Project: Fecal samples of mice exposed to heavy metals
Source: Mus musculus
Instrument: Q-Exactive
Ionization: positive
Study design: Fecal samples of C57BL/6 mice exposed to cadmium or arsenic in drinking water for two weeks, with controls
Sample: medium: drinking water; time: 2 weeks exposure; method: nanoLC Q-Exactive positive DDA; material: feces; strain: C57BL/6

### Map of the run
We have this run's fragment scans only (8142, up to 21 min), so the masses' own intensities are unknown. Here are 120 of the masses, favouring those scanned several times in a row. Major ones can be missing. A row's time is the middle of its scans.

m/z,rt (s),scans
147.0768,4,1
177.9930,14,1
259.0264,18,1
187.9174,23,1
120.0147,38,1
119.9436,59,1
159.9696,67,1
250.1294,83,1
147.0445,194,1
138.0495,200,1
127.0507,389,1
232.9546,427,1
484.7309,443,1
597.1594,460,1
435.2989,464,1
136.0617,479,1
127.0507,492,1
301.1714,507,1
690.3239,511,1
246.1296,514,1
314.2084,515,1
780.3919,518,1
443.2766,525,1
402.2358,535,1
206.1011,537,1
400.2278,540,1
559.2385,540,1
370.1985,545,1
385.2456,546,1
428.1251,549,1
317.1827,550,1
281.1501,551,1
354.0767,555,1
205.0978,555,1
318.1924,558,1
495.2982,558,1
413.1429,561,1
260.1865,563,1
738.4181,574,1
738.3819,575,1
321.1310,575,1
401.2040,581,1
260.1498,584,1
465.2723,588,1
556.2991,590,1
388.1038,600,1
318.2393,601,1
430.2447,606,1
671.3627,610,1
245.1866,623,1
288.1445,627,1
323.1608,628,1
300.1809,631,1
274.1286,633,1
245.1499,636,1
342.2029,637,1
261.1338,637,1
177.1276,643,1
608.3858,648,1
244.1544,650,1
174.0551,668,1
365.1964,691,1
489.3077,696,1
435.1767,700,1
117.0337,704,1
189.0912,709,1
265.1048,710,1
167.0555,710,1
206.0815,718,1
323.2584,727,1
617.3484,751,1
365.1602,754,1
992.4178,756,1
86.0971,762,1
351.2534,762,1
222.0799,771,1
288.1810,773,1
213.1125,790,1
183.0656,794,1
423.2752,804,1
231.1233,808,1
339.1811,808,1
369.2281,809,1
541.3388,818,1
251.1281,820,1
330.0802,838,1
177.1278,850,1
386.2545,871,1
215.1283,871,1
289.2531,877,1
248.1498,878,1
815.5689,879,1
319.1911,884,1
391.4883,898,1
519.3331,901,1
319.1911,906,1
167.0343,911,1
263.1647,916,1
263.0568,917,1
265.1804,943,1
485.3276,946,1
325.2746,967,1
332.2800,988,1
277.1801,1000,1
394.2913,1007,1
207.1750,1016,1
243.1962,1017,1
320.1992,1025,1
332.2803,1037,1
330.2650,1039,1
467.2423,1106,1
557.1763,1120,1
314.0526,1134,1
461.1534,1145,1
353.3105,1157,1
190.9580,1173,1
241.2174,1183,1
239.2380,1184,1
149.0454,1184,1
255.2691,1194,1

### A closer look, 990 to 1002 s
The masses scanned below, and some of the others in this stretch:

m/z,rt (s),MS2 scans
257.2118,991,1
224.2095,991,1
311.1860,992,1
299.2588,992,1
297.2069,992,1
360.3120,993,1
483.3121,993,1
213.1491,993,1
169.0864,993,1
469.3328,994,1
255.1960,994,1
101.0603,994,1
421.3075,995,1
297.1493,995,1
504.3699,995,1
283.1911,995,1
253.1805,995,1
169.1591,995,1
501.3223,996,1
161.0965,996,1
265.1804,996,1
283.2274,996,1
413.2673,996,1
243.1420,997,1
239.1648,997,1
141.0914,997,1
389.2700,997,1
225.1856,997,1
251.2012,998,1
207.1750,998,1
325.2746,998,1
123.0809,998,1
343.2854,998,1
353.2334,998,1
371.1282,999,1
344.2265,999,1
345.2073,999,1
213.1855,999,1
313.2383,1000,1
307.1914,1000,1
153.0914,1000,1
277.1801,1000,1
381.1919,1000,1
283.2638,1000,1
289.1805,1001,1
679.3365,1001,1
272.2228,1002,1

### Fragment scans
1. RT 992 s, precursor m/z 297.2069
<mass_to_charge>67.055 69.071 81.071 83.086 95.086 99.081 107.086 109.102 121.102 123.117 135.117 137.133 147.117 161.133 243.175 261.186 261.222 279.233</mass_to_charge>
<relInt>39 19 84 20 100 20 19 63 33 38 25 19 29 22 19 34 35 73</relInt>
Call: Composition C17H29O4+; not identified further. Estimated probability 0.96.
Peaks:
  261.186 C17H25O2+ (loss of 2 H2O)
  243.175 C17H23O+ (loss of 3 H2O)
  161.133 C12H17+ (loss of C5H12O4)
  147.117 C11H15+ (loss of C6H14O4)
  137.133 C10H17+ (loss of C7H12O4)
  135.117 C10H15+ (loss of C7H14O4)
  123.117 C9H15+ (loss of C8H14O4)
  121.102 C9H13+ (loss of C8H16O4)
  109.102 C8H13+ (loss of C9H16O4)
  107.086 C8H11+ (loss of C9H18O4)
  99.081 C6H11O+ (loss of C11H18O3)
  95.086 C7H11+
  83.086 C6H11+
  81.071 C6H9+
  69.071 C5H9+
  67.055 C5H7+

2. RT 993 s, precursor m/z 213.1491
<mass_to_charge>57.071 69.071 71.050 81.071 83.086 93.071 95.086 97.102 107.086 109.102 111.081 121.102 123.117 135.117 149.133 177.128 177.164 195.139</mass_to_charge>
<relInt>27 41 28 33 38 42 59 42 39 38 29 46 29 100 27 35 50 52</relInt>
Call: Composition C12H21O3+; not identified further. Estimated probability 1.00.
Peaks:
  195.139 C12H19O2+ (loss of H2O)
  177.128 C12H17O+ (loss of 2 H2O)
  149.133 C11H17+ (loss of CH2O2 + H2O)
  135.117 C10H15+ (loss of C2H6O3)
  123.117 C9H15+ (loss of C3H6O3)
  121.102 C9H13+ (loss of C3H8O3)
  111.081 C7H11O+ (loss of C5H10O2)
  109.102 C8H13+ (loss of C4H8O3)
  107.086 C8H11+ (loss of C4H10O3)
  97.102 C7H13+ (loss of C5H8O3)
  95.086 C7H11+ (loss of C5H10O3)
  93.071 C7H9+ (loss of C5H12O3)
  83.086 C6H11+ (loss of C6H10O3)
  81.071 C6H9+ (loss of C6H12O3)
  71.050 C4H7O+ (loss of C8H14O2)
  69.071 C5H9+ (loss of C7H12O3)
  57.071 C4H9+ (loss of C8H12O3)

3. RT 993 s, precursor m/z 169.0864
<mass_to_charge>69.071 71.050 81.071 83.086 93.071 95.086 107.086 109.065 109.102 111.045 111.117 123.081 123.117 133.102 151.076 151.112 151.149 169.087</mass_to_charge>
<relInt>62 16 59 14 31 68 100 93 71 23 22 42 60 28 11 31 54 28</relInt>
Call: Likely formula C9H12O3 ([M+H]+, ion C9H13O3+). Estimated probability 0.77.
Peaks:
  169.087 C9H13O3+ (precursor)
  151.076 C9H11O2+ (loss of H2O)
  123.081 C8H11O+ (loss of CH2O2)
  111.045 C6H7O2+ (loss of C3H6O)
  109.065 C7H9O+ (loss of C2H4O2)
  107.086 C8H11+ (loss of CH2O3)
  95.086 C7H11+ (loss of C2H2O3)
  93.071 C7H9+ (loss of C2H4O3)
  83.086 C6H11+ (loss of C3H2O3)
  81.071 C6H9+ (loss of C3H4O3)
  71.050 C4H7O+ (loss of C5H6O2)
  69.071 C5H9+ (loss of C4H4O3)

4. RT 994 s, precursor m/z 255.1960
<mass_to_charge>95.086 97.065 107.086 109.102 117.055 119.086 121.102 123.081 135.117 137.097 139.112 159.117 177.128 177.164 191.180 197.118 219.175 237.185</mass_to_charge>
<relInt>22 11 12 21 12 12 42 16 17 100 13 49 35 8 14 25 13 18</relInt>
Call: Composition C15H27O3+; not identified further. Estimated probability 1.00.
Peaks:
  237.185 C15H25O2+ (loss of H2O)
  219.175 C15H23O+ (loss of 2 H2O)
  197.118 C11H17O3+ (loss of C4H10)
  191.180 C14H23+ (loss of CH2O2 + H2O)
  177.164 C13H21+ (loss of C2H6O3)
  177.128 C12H17O+
  159.117 C12H15+
  139.112 C9H15O+ (loss of C6H12O2)
  137.097 C9H13O+ (loss of C6H14O2)
  135.117 C10H15+ (loss of C5H12O3)
  123.081 C8H11O+ (loss of C7H16O2)
  121.102 C9H13+ (loss of C6H14O3)
  119.086 C9H11+
  117.055 C5H9O3+ (loss of C10H18)
  109.102 C8H13+ (loss of C7H14O3)
  107.086 C8H11+ (loss of C7H16O3)
  97.065 C6H9O+ (loss of C9H18O2)
  95.086 C7H11+ (loss of C8H16O3)

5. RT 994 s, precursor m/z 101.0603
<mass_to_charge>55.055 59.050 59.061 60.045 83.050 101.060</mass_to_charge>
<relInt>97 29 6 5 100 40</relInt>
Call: Composition C5H9O2+; not identified further. Estimated probability 1.00. Likely class: Lactones.
Peaks:
  101.060 C5H9O2+ (precursor)
  83.050 C5H7O+ (loss of H2O)
  59.050 C3H7O+ (loss of C2H2O)
  55.055 C4H7+ (loss of CH2O2)

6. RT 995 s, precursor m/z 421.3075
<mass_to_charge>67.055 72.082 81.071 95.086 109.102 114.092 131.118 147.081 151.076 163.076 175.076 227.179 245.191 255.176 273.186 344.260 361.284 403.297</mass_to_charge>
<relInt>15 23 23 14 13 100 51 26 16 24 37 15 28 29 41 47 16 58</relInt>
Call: Tentative composition C24H41N2O4+. Estimated probability 0.89.
Peaks:
  403.297 C24H39N2O3+ (loss of H2O)
  344.260 C22H34NO2+ (loss of C2H7NO2)
  273.186 C18H25O2+ (loss of C6H16N2O2)
  245.191 C17H25O+ (loss of C7H16N2O3)
  175.076 C11H11O2+
  163.076 C10H11O2+
  151.076 C9H11O2+
  147.081 C10H11O+
  131.118 C6H15N2O+
  114.092 C6H12NO+
  109.102 C8H13+
  95.086 C7H11+
  81.071 C6H9+
  72.082 C4H10N+
  67.055 C5H7+

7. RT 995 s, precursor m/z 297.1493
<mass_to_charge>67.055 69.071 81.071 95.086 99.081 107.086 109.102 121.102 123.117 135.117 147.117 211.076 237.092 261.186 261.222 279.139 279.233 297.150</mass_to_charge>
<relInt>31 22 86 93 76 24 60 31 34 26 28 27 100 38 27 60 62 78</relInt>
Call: Composition C19H21O3+; not identified further. Estimated probability 0.99.
Peaks:
  297.150 C19H21O3+ (precursor)
  279.139 C19H19O2+ (loss of H2O)
  237.092 C16H13O2+ (loss of C3H8O)
  211.076 C14H11O2+ (loss of C5H10O)
  147.117 C11H15+ (loss of C8H6O3)
  135.117 C10H15+ (loss of C9H6O3)
  123.117 C9H15+ (loss of C10H6O3)
  121.102 C9H13+ (loss of C10H8O3)
  109.102 C8H13+ (loss of C11H8O3)
  107.086 C8H11+ (loss of C11H10O3)
  99.081 C6H11O+ (loss of C13H10O2)
  95.086 C7H11+
  81.071 C6H9+
  69.071 C5H9+
  67.055 C5H7+

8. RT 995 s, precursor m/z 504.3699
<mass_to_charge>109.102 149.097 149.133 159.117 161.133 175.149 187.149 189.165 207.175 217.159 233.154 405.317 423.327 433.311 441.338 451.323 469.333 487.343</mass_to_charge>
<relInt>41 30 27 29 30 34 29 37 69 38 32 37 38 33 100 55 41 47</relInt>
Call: Composition C30H50NO5+; not identified further. Estimated probability 0.99.
Peaks:
  487.343 C30H47O5+ (loss of NH3)
  469.333 C30H45O4+ (loss of H2O + NH3)
  451.323 C30H43O3+ (loss of 2 H2O + NH3)
  441.338 C29H45O3+ (loss of CH5NO2)
  433.311 C30H41O2+
  423.327 C29H43O2+
  405.317 C29H41O+
  233.154 C15H21O2+
  217.159 C15H21O+
  207.175 C14H23O+
  189.165 C14H21+
  187.149 C14H19+
  175.149 C13H19+
  161.133 C12H17+
  159.117 C12H15+
  149.133 C11H17+
  149.097 C10H13O+
  109.102 C8H13+

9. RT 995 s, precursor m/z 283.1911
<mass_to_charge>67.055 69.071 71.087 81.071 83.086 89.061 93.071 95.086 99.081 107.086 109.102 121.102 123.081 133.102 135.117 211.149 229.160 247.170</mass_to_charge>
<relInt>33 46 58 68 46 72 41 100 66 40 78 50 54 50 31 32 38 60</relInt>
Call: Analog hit: FA 18:2;O3 | [M+H-H2O]+ | delta -28.0313 | -C2H4. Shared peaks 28, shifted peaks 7. Ion formula C16H27O4+. Treat the relationship as a lead only.
Peaks:
  247.170 C16H23O2+ (loss of 2 H2O)
  229.160 C16H21O+ (loss of 3 H2O)
  211.149 C16H19+
  135.117 C10H15+ (loss of C6H12O4)
  133.102 C10H13+ (loss of C6H14O4)
  123.081 C8H11O+ (loss of C8H16O3)
  121.102 C9H13+ (loss of C7H14O4)
  109.102 C8H13+ (loss of C8H14O4)
  107.086 C8H11+ (loss of C8H16O4)
  95.086 C7H11+ (loss of C9H16O4)
  93.071 C7H9+ (loss of C9H18O4)
  83.086 C6H11+
  81.071 C6H9+
  69.071 C5H9+
  67.055 C5H7+

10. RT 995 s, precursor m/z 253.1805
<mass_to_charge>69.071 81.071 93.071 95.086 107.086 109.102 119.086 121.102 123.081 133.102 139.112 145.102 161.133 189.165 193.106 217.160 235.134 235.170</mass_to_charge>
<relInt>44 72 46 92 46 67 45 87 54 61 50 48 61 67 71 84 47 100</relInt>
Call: Likely formula C15H24O3 ([M+H]+, ion C15H25O3+). Estimated probability 0.85.
Peaks:
  235.170 C15H23O2+ (loss of H2O)
  217.160 C15H21O+ (loss of 2 H2O)
  189.165 C14H21+ (loss of CH2O2 + H2O)
  161.133 C12H17+ (loss of C3H8O3)
  139.112 C9H15O+ (loss of C6H10O2)
  133.102 C10H13+ (loss of C5H12O3)
  123.081 C8H11O+ (loss of C7H14O2)
  121.102 C9H13+ (loss of C6H12O3)
  119.086 C9H11+ (loss of C6H14O3)
  109.102 C8H13+ (loss of C7H12O3)
  107.086 C8H11+ (loss of C7H14O3)
  95.086 C7H11+ (loss of C8H14O3)
  93.071 C7H9+ (loss of C8H16O3)
  81.071 C6H9+ (loss of C9H16O3)
  69.071 C5H9+ (loss of C10H16O3)

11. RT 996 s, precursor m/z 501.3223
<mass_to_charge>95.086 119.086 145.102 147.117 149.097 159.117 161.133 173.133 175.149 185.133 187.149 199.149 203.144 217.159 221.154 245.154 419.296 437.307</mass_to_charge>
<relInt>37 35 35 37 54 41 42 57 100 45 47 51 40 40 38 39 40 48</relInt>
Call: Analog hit: ilexgeninA | CC1CCC2(C(=O)O)CCC3(C)C(=CCC4C5(C)CCC(O)C(C)(C(=O)O)C5CCC43C)C2C1(C)O | [M+H]+ | delta -2.0157 | -H2. (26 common, 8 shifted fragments) Ion C30H45O6+, neutral C30H44O6. The formula is firmer than the structure.
Peaks:
  437.307 C29H41O3+ (loss of CH2O2 + H2O)
  419.296 C29H39O2+
  245.154 C16H21O2+
  221.154 C14H21O2+
  217.159 C15H21O+
  199.149 C15H19+
  187.149 C14H19+
  185.133 C14H17+
  175.149 C13H19+
  173.133 C13H17+
  161.133 C12H17+
  159.117 C12H15+
  147.117 C11H15+
  145.102 C11H13+
  119.086 C9H11+
  95.086 C7H11+

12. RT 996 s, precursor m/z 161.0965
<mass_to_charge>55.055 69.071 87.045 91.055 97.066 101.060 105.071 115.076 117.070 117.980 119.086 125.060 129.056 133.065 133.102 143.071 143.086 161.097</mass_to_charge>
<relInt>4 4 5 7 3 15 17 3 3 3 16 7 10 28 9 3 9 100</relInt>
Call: Composition C11H13O+; not identified further. May be an in-source fragment. Estimated probability 0.99.
Peaks:
  161.097 C11H13O+ (precursor)
  143.086 C11H11+ (loss of H2O)
  133.102 C10H13+ (loss of CO)
  133.065 C9H9O+ (loss of C2H4)
  119.086 C9H11+ (loss of C2H2O)
  117.070 C9H9+ (loss of C2H4O)
  105.071 C8H9+ (loss of C3H4O)
  97.066 C6H9O+ (loss of C5H4)
  91.055 C7H7+ (loss of C4H6O)
  69.071 C5H9+ (loss of C6H4O)
  55.055 C4H7+ (loss of C7H6O)

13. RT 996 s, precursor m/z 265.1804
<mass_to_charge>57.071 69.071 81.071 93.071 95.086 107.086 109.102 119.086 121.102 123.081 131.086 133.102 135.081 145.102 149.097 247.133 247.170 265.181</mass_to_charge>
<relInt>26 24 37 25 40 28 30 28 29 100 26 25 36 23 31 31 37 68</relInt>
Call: Composition C16H25O3+; not identified further. Estimated probability 1.00.
Peaks:
  265.181 C16H25O3+ (precursor)
  247.170 C16H23O2+ (loss of H2O)
  149.097 C10H13O+ (loss of C6H12O2)
  145.102 C11H13+ (loss of C5H12O3)
  135.081 C9H11O+ (loss of C7H14O2)
  133.102 C10H13+ (loss of C6H12O3)
  131.086 C10H11+ (loss of C6H14O3)
  123.081 C8H11O+ (loss of C8H14O2)
  121.102 C9H13+ (loss of C7H12O3)
  119.086 C9H11+ (loss of C7H14O3)
  109.102 C8H13+ (loss of C8H12O3)
  107.086 C8H11+ (loss of C8H14O3)
  95.086 C7H11+ (loss of C9H14O3)
  93.071 C7H9+ (loss of C9H16O3)
  81.071 C6H9+ (loss of C10H16O3)
  69.071 C5H9+ (loss of C11H16O3)
  57.071 C4H9+

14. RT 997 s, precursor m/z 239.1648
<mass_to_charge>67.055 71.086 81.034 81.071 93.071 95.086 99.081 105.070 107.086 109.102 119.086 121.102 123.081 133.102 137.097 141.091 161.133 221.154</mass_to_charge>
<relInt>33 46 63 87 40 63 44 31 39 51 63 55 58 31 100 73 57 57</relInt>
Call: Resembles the [M+H]+ spectrum of FA 18:3;O (m/z 295.2268); the precursor differs by -C4H8. 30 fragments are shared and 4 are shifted. Formula C14H22O3, [M+H]+. The scaffold is a hypothesis.
Peaks:
  221.154 C14H21O2+ (loss of H2O)
  161.133 C12H17+ (loss of C2H6O3)
  137.097 C9H13O+ (loss of C5H10O2)
  133.102 C10H13+ (loss of C4H10O3)
  123.081 C8H11O+ (loss of C6H12O2)
  121.102 C9H13+ (loss of C5H10O3)
  119.086 C9H11+ (loss of C5H12O3)
  109.102 C8H13+ (loss of C6H10O3)
  107.086 C8H11+ (loss of C6H12O3)
  105.070 C8H9+ (loss of C6H14O3)
  99.081 C6H11O+ (loss of C8H12O2)
  95.086 C7H11+ (loss of C7H12O3)
  93.071 C7H9+ (loss of C7H14O3)
  81.071 C6H9+ (loss of C8H14O3)
  81.034 C5H5O+ (loss of C9H18O2)
  71.086 C5H11+ (loss of C9H12O3)
  67.055 C5H7+ (loss of C9H16O3)

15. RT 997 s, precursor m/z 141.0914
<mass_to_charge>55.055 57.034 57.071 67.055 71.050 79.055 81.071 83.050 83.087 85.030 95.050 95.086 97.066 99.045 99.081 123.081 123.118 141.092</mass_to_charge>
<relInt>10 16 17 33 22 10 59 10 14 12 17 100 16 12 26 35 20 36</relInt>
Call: Composition C8H13O2+; not identified further. Estimated probability 1.00.
Peaks:
  141.092 C8H13O2+ (precursor)
  123.081 C8H11O+ (loss of H2O)
  99.081 C6H11O+ (loss of C2H2O)
  99.045 C5H7O2+ (loss of C3H6)
  97.066 C6H9O+ (loss of C2H4O)
  95.086 C7H11+ (loss of CH2O2)
  95.050 C6H7O+ (loss of C2H6O)
  85.030 C4H5O2+ (loss of C4H8)
  83.087 C6H11+ (loss of C2H2O2)
  83.050 C5H7O+ (loss of C3H6O)
  81.071 C6H9+ (loss of C2H4O2)
  79.055 C6H7+ (loss of C2H6O2)
  71.050 C4H7O+ (loss of C4H6O)
  67.055 C5H7+ (loss of C3H6O2)
  57.071 C4H9+ (loss of C4H4O2)
  57.034 C3H5O+ (loss of C5H8O)
  55.055 C4H7+ (loss of C4H6O2)

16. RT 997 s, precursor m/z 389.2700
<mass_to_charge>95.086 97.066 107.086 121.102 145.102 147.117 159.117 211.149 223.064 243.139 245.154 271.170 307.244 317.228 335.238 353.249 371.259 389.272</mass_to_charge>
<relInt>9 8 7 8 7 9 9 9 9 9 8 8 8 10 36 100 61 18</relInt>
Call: Composition C24H37O4+; not identified further. Estimated probability 1.00. Likely class: Steroids and steroid derivatives.
Peaks:
  389.272 C24H37O4+ (precursor)
  371.259 C24H35O3+ (loss of H2O)
  353.249 C24H33O2+ (loss of 2 H2O)
  335.238 C24H31O+ (loss of 3 H2O)
  317.228 C24H29+
  307.244 C23H31+
  271.170 C18H23O2+ (loss of C6H14O2)
  245.154 C16H21O2+ (loss of C8H16O2)
  243.139 C16H19O2+ (loss of C8H18O2)
  211.149 C16H19+ (loss of C8H18O4)
  159.117 C12H15+
  147.117 C11H15+
  145.102 C11H13+
  121.102 C9H13+
  107.086 C8H11+
  97.066 C6H9O+
  95.086 C7H11+

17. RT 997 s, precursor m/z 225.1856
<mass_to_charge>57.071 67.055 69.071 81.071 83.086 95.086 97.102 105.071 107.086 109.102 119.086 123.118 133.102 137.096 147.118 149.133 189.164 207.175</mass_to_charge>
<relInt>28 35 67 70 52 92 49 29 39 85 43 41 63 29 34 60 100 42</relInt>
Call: Composition C14H25O2+; not identified further. Estimated probability 1.00.
Peaks:
  207.175 C14H23O+ (loss of H2O)
  189.164 C14H21+ (loss of 2 H2O)
  149.133 C11H17+ (loss of C3H8O2)
  147.118 C11H15+
  137.096 C9H13O+ (loss of C5H12O)
  123.118 C9H15+ (loss of C5H10O2)
  119.086 C9H11+
  109.102 C8H13+ (loss of C6H12O2)
  107.086 C8H11+ (loss of C6H14O2)
  105.071 C8H9+
  97.102 C7H13+ (loss of C7H12O2)
  95.086 C7H11+ (loss of C7H14O2)
  83.086 C6H11+ (loss of C8H14O2)
  81.071 C6H9+ (loss of C8H16O2)
  69.071 C5H9+ (loss of C9H16O2)
  67.055 C5H7+ (loss of C9H18O2)
  57.071 C4H9+ (loss of C10H16O2)

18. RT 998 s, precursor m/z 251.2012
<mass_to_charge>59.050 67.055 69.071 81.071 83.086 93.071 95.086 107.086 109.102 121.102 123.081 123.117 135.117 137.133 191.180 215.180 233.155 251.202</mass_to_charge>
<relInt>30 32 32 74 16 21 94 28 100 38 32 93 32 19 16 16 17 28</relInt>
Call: Composition C16H27O2+; not identified further. Estimated probability 1.00. Likely class: Fatty Acyls.
Peaks:
  251.202 C16H27O2+ (precursor)
  215.180 C16H23+ (loss of 2 H2O)
  191.180 C14H23+ (loss of C2H4O2)
  137.133 C10H17+ (loss of C6H10O2)
  135.117 C10H15+ (loss of C6H12O2)
  123.117 C9H15+ (loss of C7H12O2)
  123.081 C8H11O+ (loss of C8H16O)
  121.102 C9H13+ (loss of C7H14O2)
  109.102 C8H13+ (loss of C8H14O2)
  107.086 C8H11+ (loss of C8H16O2)
  95.086 C7H11+ (loss of C9H16O2)
  93.071 C7H9+ (loss of C9H18O2)
  83.086 C6H11+ (loss of C10H16O2)
  81.071 C6H9+ (loss of C10H18O2)
  69.071 C5H9+ (loss of C11H18O2)
  67.055 C5H7+ (loss of C11H20O2)
  59.050 C3H7O+ (loss of C13H20O)

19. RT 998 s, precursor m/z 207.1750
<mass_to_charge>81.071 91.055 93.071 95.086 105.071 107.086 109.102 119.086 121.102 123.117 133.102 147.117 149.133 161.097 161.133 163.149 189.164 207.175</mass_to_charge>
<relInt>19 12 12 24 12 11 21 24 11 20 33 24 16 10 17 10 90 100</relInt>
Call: Composition C14H23O+; not identified further. Estimated probability 1.00.
Peaks:
  207.175 C14H23O+ (precursor)
  189.164 C14H21+ (loss of H2O)
  163.149 C12H19+ (loss of C2H4O)
  161.133 C12H17+ (loss of C2H6O)
  149.133 C11H17+ (loss of C3H6O)
  147.117 C11H15+ (loss of C3H8O)
  133.102 C10H13+ (loss of C4H10O)
  123.117 C9H15+ (loss of C5H8O)
  121.102 C9H13+ (loss of C5H10O)
  119.086 C9H11+ (loss of C5H12O)
  109.102 C8H13+ (loss of C6H10O)
  107.086 C8H11+ (loss of C6H12O)
  105.071 C8H9+ (loss of C6H14O)
  95.086 C7H11+ (loss of C7H12O)
  93.071 C7H9+ (loss of C7H14O)
  91.055 C7H7+ (loss of C7H16O)
  81.071 C6H9+ (loss of C8H14O)

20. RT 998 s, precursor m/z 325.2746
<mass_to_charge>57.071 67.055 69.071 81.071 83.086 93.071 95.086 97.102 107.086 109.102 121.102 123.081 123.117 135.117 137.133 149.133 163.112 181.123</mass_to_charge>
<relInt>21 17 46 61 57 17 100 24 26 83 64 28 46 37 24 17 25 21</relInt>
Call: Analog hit: FA 20:3 | [M+H]+ | delta +18.0106 | +H2O. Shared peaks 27, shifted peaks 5. Ion formula C20H37O3+. The formula is firmer than the structure.
Peaks:
  181.123 C11H17O2+ (loss of C9H20O)
  163.112 C11H15O+
  149.133 C11H17+ (loss of C9H20O3)
  137.133 C10H17+ (loss of C10H20O3)
  135.117 C10H15+ (loss of C10H22O3)
  123.117 C9H15+
  123.081 C8H11O+
  121.102 C9H13+
  109.102 C8H13+
  107.086 C8H11+
  97.102 C7H13+
  95.086 C7H11+
  93.071 C7H9+
  83.086 C6H11+
  81.071 C6H9+
  69.071 C5H9+
  67.055 C5H7+
  57.071 C4H9+

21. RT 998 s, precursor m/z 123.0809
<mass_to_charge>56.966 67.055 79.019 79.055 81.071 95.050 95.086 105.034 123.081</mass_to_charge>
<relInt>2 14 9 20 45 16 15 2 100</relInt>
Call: Composition C8H11O+; not identified further. Estimated probability 1.00.
Peaks:
  123.081 C8H11O+ (precursor)
  95.086 C7H11+ (loss of CO)
  95.050 C6H7O+ (loss of C2H4)
  81.071 C6H9+ (loss of C2H2O)
  79.055 C6H7+ (loss of C2H4O)
  79.019 C5H3O+ (loss of C3H8)
  67.055 C5H7+ (loss of C3H4O)

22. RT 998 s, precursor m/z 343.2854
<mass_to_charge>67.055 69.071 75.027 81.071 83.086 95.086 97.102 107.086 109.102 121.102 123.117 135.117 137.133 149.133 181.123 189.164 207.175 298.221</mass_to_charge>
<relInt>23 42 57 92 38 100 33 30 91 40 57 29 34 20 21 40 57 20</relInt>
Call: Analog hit: FA 20:2 | [M+H]+ | delta +34.0055 | +H2O2. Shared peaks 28, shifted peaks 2. Ion C20H39O4+, neutral C20H38O4. The formula is firmer than the structure.
Peaks:
  181.123 C11H17O2+
  149.133 C11H17+
  137.133 C10H17+
  135.117 C10H15+
  123.117 C9H15+
  121.102 C9H13+
  109.102 C8H13+
  107.086 C8H11+
  97.102 C7H13+
  95.086 C7H11+
  83.086 C6H11+
  81.071 C6H9+
  67.055 C5H7+

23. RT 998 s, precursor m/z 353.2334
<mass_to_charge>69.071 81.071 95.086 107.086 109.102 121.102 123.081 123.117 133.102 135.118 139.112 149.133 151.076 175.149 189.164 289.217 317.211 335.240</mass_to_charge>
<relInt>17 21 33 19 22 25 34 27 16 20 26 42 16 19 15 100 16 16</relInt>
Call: Likely formula C20H32O5 ([M+H]+, ion C20H33O5+). Estimated probability 0.91. Likely class: Prenol lipids.
Peaks:
  289.217 C19H29O2+ (loss of CH2O2 + H2O)
  189.164 C14H21+ (loss of C6H12O5)
  175.149 C13H19+ (loss of C7H14O5)
  151.076 C9H11O2+
  149.133 C11H17+
  139.112 C9H15O+
  135.118 C10H15+
  133.102 C10H13+
  123.117 C9H15+
  123.081 C8H11O+
  121.102 C9H13+
  109.102 C8H13+
  107.086 C8H11+
  95.086 C7H11+
  81.071 C6H9+
  69.071 C5H9+

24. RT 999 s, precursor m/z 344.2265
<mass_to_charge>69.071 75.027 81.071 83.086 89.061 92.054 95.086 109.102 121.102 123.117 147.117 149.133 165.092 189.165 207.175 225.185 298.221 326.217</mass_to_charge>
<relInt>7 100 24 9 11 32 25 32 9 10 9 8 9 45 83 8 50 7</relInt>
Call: Likely formula C18H33NO3S ([M+H]+, ion C18H34NO3S+). Estimated probability 0.93.
Peaks:
  326.217 C18H32NO2S+ (loss of H2O)
  298.221 C17H32NOS+ (loss of CH2O2)
  207.175 C14H23O+ (loss of C4H11NO2S)
  189.165 C14H21+
  165.092 C10H13O2+
  149.133 C11H17+ (loss of C7H17NO3S)
  147.117 C11H15+
  123.117 C9H15+
  121.102 C9H13+
  109.102 C8H13+
  95.086 C7H11+
  92.054 C3H10NS+
  83.086 C6H11+
  81.071 C6H9+
  75.027 C3H7S+
  69.071 C5H9+

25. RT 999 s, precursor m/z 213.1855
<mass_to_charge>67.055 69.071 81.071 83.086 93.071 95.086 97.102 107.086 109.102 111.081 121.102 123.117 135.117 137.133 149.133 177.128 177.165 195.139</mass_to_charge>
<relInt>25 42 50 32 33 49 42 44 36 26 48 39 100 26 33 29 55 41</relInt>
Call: Likely formula C13H24O2 ([M+H]+, ion C13H25O2+). Estimated probability 0.87.
Peaks:
  177.165 C13H21+ (loss of 2 H2O)
  149.133 C11H17+
  137.133 C10H17+ (loss of C3H8O2)
  135.117 C10H15+
  123.117 C9H15+ (loss of C4H10O2)
  111.081 C7H11O+ (loss of C6H14O)
  109.102 C8H13+ (loss of C5H12O2)
  107.086 C8H11+
  97.102 C7H13+ (loss of C6H12O2)
  95.086 C7H11+ (loss of C6H14O2)
  93.071 C7H9+
  83.086 C6H11+ (loss of C7H14O2)
  81.071 C6H9+ (loss of C7H16O2)
  69.071 C5H9+ (loss of C8H16O2)
  67.055 C5H7+ (loss of C8H18O2)

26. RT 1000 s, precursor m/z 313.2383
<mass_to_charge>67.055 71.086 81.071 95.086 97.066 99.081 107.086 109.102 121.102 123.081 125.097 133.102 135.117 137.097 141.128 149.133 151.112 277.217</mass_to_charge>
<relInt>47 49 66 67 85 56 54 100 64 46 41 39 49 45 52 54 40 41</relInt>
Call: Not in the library, but it fragments like FA 18:3;O offset by +18.0106 = +H2O. (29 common, 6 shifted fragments) Ion formula C18H33O4+. Suggests water added: a hydrated form, or a less dehydrated ion of the same compound. The link is tentative.
Peaks:
  277.217 C18H29O2+ (loss of 2 H2O)
  151.112 C10H15O+ (loss of C8H18O3)
  149.133 C11H17+ (loss of C7H16O4)
  141.128 C9H17O+ (loss of C9H16O3)
  137.097 C9H13O+ (loss of C9H20O3)
  135.117 C10H15+ (loss of C8H18O4)
  133.102 C10H13+
  125.097 C8H13O+ (loss of C10H20O3)
  123.081 C8H11O+ (loss of C10H22O3)
  121.102 C9H13+ (loss of C9H20O4)
  109.102 C8H13+
  107.086 C8H11+
  99.081 C6H11O+
  97.066 C6H9O+
  95.086 C7H11+
  81.071 C6H9+
  71.086 C5H11+
  67.055 C5H7+

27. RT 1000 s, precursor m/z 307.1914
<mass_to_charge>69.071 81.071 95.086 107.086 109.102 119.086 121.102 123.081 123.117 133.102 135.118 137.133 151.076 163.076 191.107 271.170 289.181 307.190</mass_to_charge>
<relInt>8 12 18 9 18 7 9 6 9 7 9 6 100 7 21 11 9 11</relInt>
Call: Likely formula C18H26O4 ([M+H]+, ion C18H27O4+). Estimated probability 0.79.
Ranked candidates for C18H26O4 [M+H]+:
  5'-Carboxy-gamma-chromanol, Cc1c(O)cc2c(c1C)OC(C)(CCCC(C)C(=O)O)CC2, p=0.36
  not listed, p=0.64
Peaks:
  307.190 C18H27O4+ (precursor)
  289.181 C18H25O3+ (loss of H2O)
  271.170 C18H23O2+ (loss of 2 H2O)
  191.107 C12H15O2+ (loss of C6H12O2)
  163.076 C10H11O2+ (loss of C8H16O2)
  151.076 C9H11O2+ (loss of C9H16O2)
  137.133 C10H17+ (loss of C8H10O4)
  135.118 C10H15+ (loss of C8H12O4)
  133.102 C10H13+ (loss of C8H14O4)
  123.117 C9H15+ (loss of C9H12O4)
  123.081 C8H11O+ (loss of C10H16O3)
  121.102 C9H13+ (loss of C9H14O4)
  119.086 C9H11+ (loss of C9H16O4)
  109.102 C8H13+ (loss of C10H14O4)
  107.086 C8H11+
  95.086 C7H11+
  81.071 C6H9+
  69.071 C5H9+

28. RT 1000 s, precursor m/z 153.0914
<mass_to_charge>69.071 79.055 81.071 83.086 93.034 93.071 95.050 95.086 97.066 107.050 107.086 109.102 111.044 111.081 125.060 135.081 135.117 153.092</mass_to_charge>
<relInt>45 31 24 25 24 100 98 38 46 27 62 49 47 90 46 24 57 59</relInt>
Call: Composition C9H13O2+; not identified further. Estimated probability 1.00.
Peaks:
  153.092 C9H13O2+ (precursor)
  135.081 C9H11O+ (loss of H2O)
  125.060 C7H9O2+ (loss of C2H4)
  111.081 C7H11O+ (loss of C2H2O)
  111.044 C6H7O2+ (loss of C3H6)
  109.102 C8H13+ (loss of CO2)
  107.086 C8H11+ (loss of CH2O2)
  107.050 C7H7O+ (loss of C2H6O)
  97.066 C6H9O+ (loss of C3H4O)
  95.086 C7H11+ (loss of C2H2O2)
  95.050 C6H7O+ (loss of C3H6O)
  93.071 C7H9+ (loss of C2H4O2)
  93.034 C6H5O+ (loss of C3H8O)
  83.086 C6H11+ (loss of C3H2O2)
  81.071 C6H9+ (loss of C3H4O2)
  79.055 C6H7+ (loss of C3H6O2)
  69.071 C5H9+ (loss of C4H4O2)

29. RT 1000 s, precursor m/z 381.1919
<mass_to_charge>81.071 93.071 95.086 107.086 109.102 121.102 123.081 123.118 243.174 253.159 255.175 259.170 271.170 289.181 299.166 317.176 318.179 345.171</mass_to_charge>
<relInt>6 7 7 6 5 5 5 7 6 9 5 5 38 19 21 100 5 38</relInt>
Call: Likely formula C20H28O7 ([M+H]+, ion C20H29O7+). Estimated probability 0.94.
Peaks:
  345.171 C20H25O5+ (loss of 2 H2O)
  317.176 C19H25O4+ (loss of CH2O2 + H2O)
  299.166 C19H23O3+
  289.181 C18H25O3+ (loss of C2H4O4)
  271.170 C18H23O2+ (loss of C2H6O5)
  259.170 C17H23O2+ (loss of C3H6O5)
  255.175 C18H23O+ (loss of C2H6O6)
  123.118 C9H15+
  123.081 C8H11O+
  121.102 C9H13+
  109.102 C8H13+
  107.086 C8H11+
  95.086 C7H11+
  93.071 C7H9+
  81.071 C6H9+

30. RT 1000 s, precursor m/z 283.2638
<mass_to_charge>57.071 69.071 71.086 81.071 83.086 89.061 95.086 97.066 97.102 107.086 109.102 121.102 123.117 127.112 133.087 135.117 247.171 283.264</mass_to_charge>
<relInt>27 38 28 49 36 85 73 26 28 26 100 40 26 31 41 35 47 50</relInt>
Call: Likely formula C18H34O2 ([M+H]+, ion C18H35O2+). Estimated probability 0.77.
Peaks:
  283.264 C18H35O2+ (precursor)
  135.117 C10H15+
  127.112 C8H15O+ (loss of C10H20O)
  123.117 C9H15+ (loss of C9H20O2)
  121.102 C9H13+
  109.102 C8H13+ (loss of C10H22O2)
  107.086 C8H11+
  97.102 C7H13+ (loss of C11H22O2)
  97.066 C6H9O+ (loss of C12H26O)
  95.086 C7H11+ (loss of C11H24O2)
  83.086 C6H11+
  81.071 C6H9+
  71.086 C5H11+
  69.071 C5H9+
  57.071 C4H9+

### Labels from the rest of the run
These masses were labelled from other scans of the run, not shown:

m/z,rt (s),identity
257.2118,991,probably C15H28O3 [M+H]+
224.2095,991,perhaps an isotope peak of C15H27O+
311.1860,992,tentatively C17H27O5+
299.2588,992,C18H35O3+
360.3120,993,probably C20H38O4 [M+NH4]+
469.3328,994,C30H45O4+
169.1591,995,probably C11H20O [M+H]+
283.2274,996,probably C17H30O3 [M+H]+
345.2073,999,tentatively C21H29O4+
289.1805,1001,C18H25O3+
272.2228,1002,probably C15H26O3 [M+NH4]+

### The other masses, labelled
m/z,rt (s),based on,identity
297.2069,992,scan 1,C17H29O4+
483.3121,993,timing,probably [M+H-H2O]+ of the molecule that gives 501.3223 (C30H44O6)
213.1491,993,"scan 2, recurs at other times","C12H21O3+ (perhaps background, or a peak's tail)"
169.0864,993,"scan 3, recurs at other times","probably C9H12O3 [M+H]+ (perhaps background, or a peak's tail)"
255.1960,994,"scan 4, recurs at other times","C15H27O3+ (perhaps background, or a peak's tail)"
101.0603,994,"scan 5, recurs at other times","C5H9O2+ (perhaps background, or a peak's tail)"
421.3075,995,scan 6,tentatively C24H41N2O4+
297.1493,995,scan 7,C19H21O3+
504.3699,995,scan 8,C30H50NO5+
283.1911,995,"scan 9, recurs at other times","C16H27O4+ (perhaps background, or a peak's tail)"
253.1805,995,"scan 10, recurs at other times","probably C15H24O3 [M+H]+ (perhaps background, or a peak's tail)"
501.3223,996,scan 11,probably C30H44O6 [M+H]+
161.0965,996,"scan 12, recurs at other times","C11H13O+ (perhaps background, or a peak's tail)"
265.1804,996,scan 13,C16H25O3+
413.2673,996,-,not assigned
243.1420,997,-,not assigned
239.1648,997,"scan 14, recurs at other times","probably C14H22O3 [M+H]+ (perhaps background, or a peak's tail)"
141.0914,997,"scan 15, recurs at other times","C8H13O2+ (perhaps background, or a peak's tail)"
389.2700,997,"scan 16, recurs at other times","C24H37O4+ (perhaps background, or a peak's tail)"
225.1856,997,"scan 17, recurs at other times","C14H25O2+ (perhaps background, or a peak's tail)"
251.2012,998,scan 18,C16H27O2+
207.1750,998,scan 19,C14H23O+
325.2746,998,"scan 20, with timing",probably [M+H-H2O]+ of the molecule that gives 343.2854 (C20H38O4)
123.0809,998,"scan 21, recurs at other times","C8H11O+ (perhaps background, or a peak's tail)"
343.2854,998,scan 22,probably C20H38O4 [M+H]+
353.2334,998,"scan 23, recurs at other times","probably C20H32O5 [M+H]+ (perhaps background, or a peak's tail)"
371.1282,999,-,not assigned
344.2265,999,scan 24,probably C18H33NO3S [M+H]+
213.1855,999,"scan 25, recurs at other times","probably C13H24O2 [M+H]+ (perhaps background, or a peak's tail)"
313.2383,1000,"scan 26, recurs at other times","C18H33O4+ (perhaps background, or a peak's tail)"
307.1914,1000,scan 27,probably C18H26O4 [M+H]+
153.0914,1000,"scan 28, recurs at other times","C9H13O2+ (perhaps background, or a peak's tail)"
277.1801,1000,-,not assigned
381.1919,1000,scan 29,probably C20H28O7 [M+H]+
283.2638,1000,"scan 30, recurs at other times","probably C18H34O2 [M+H]+ (perhaps background, or a peak's tail)"
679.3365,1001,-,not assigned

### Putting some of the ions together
- At 996 s, 2 masses probably come from one molecule, C30H44O6: 501.3223 [M+H]+ and 483.3121 [M+H-H2O]+.
- At 998 s, 2 masses probably come from one molecule, C20H38O4: 343.2854 [M+H]+ and 325.2746 [M+H-H2O]+.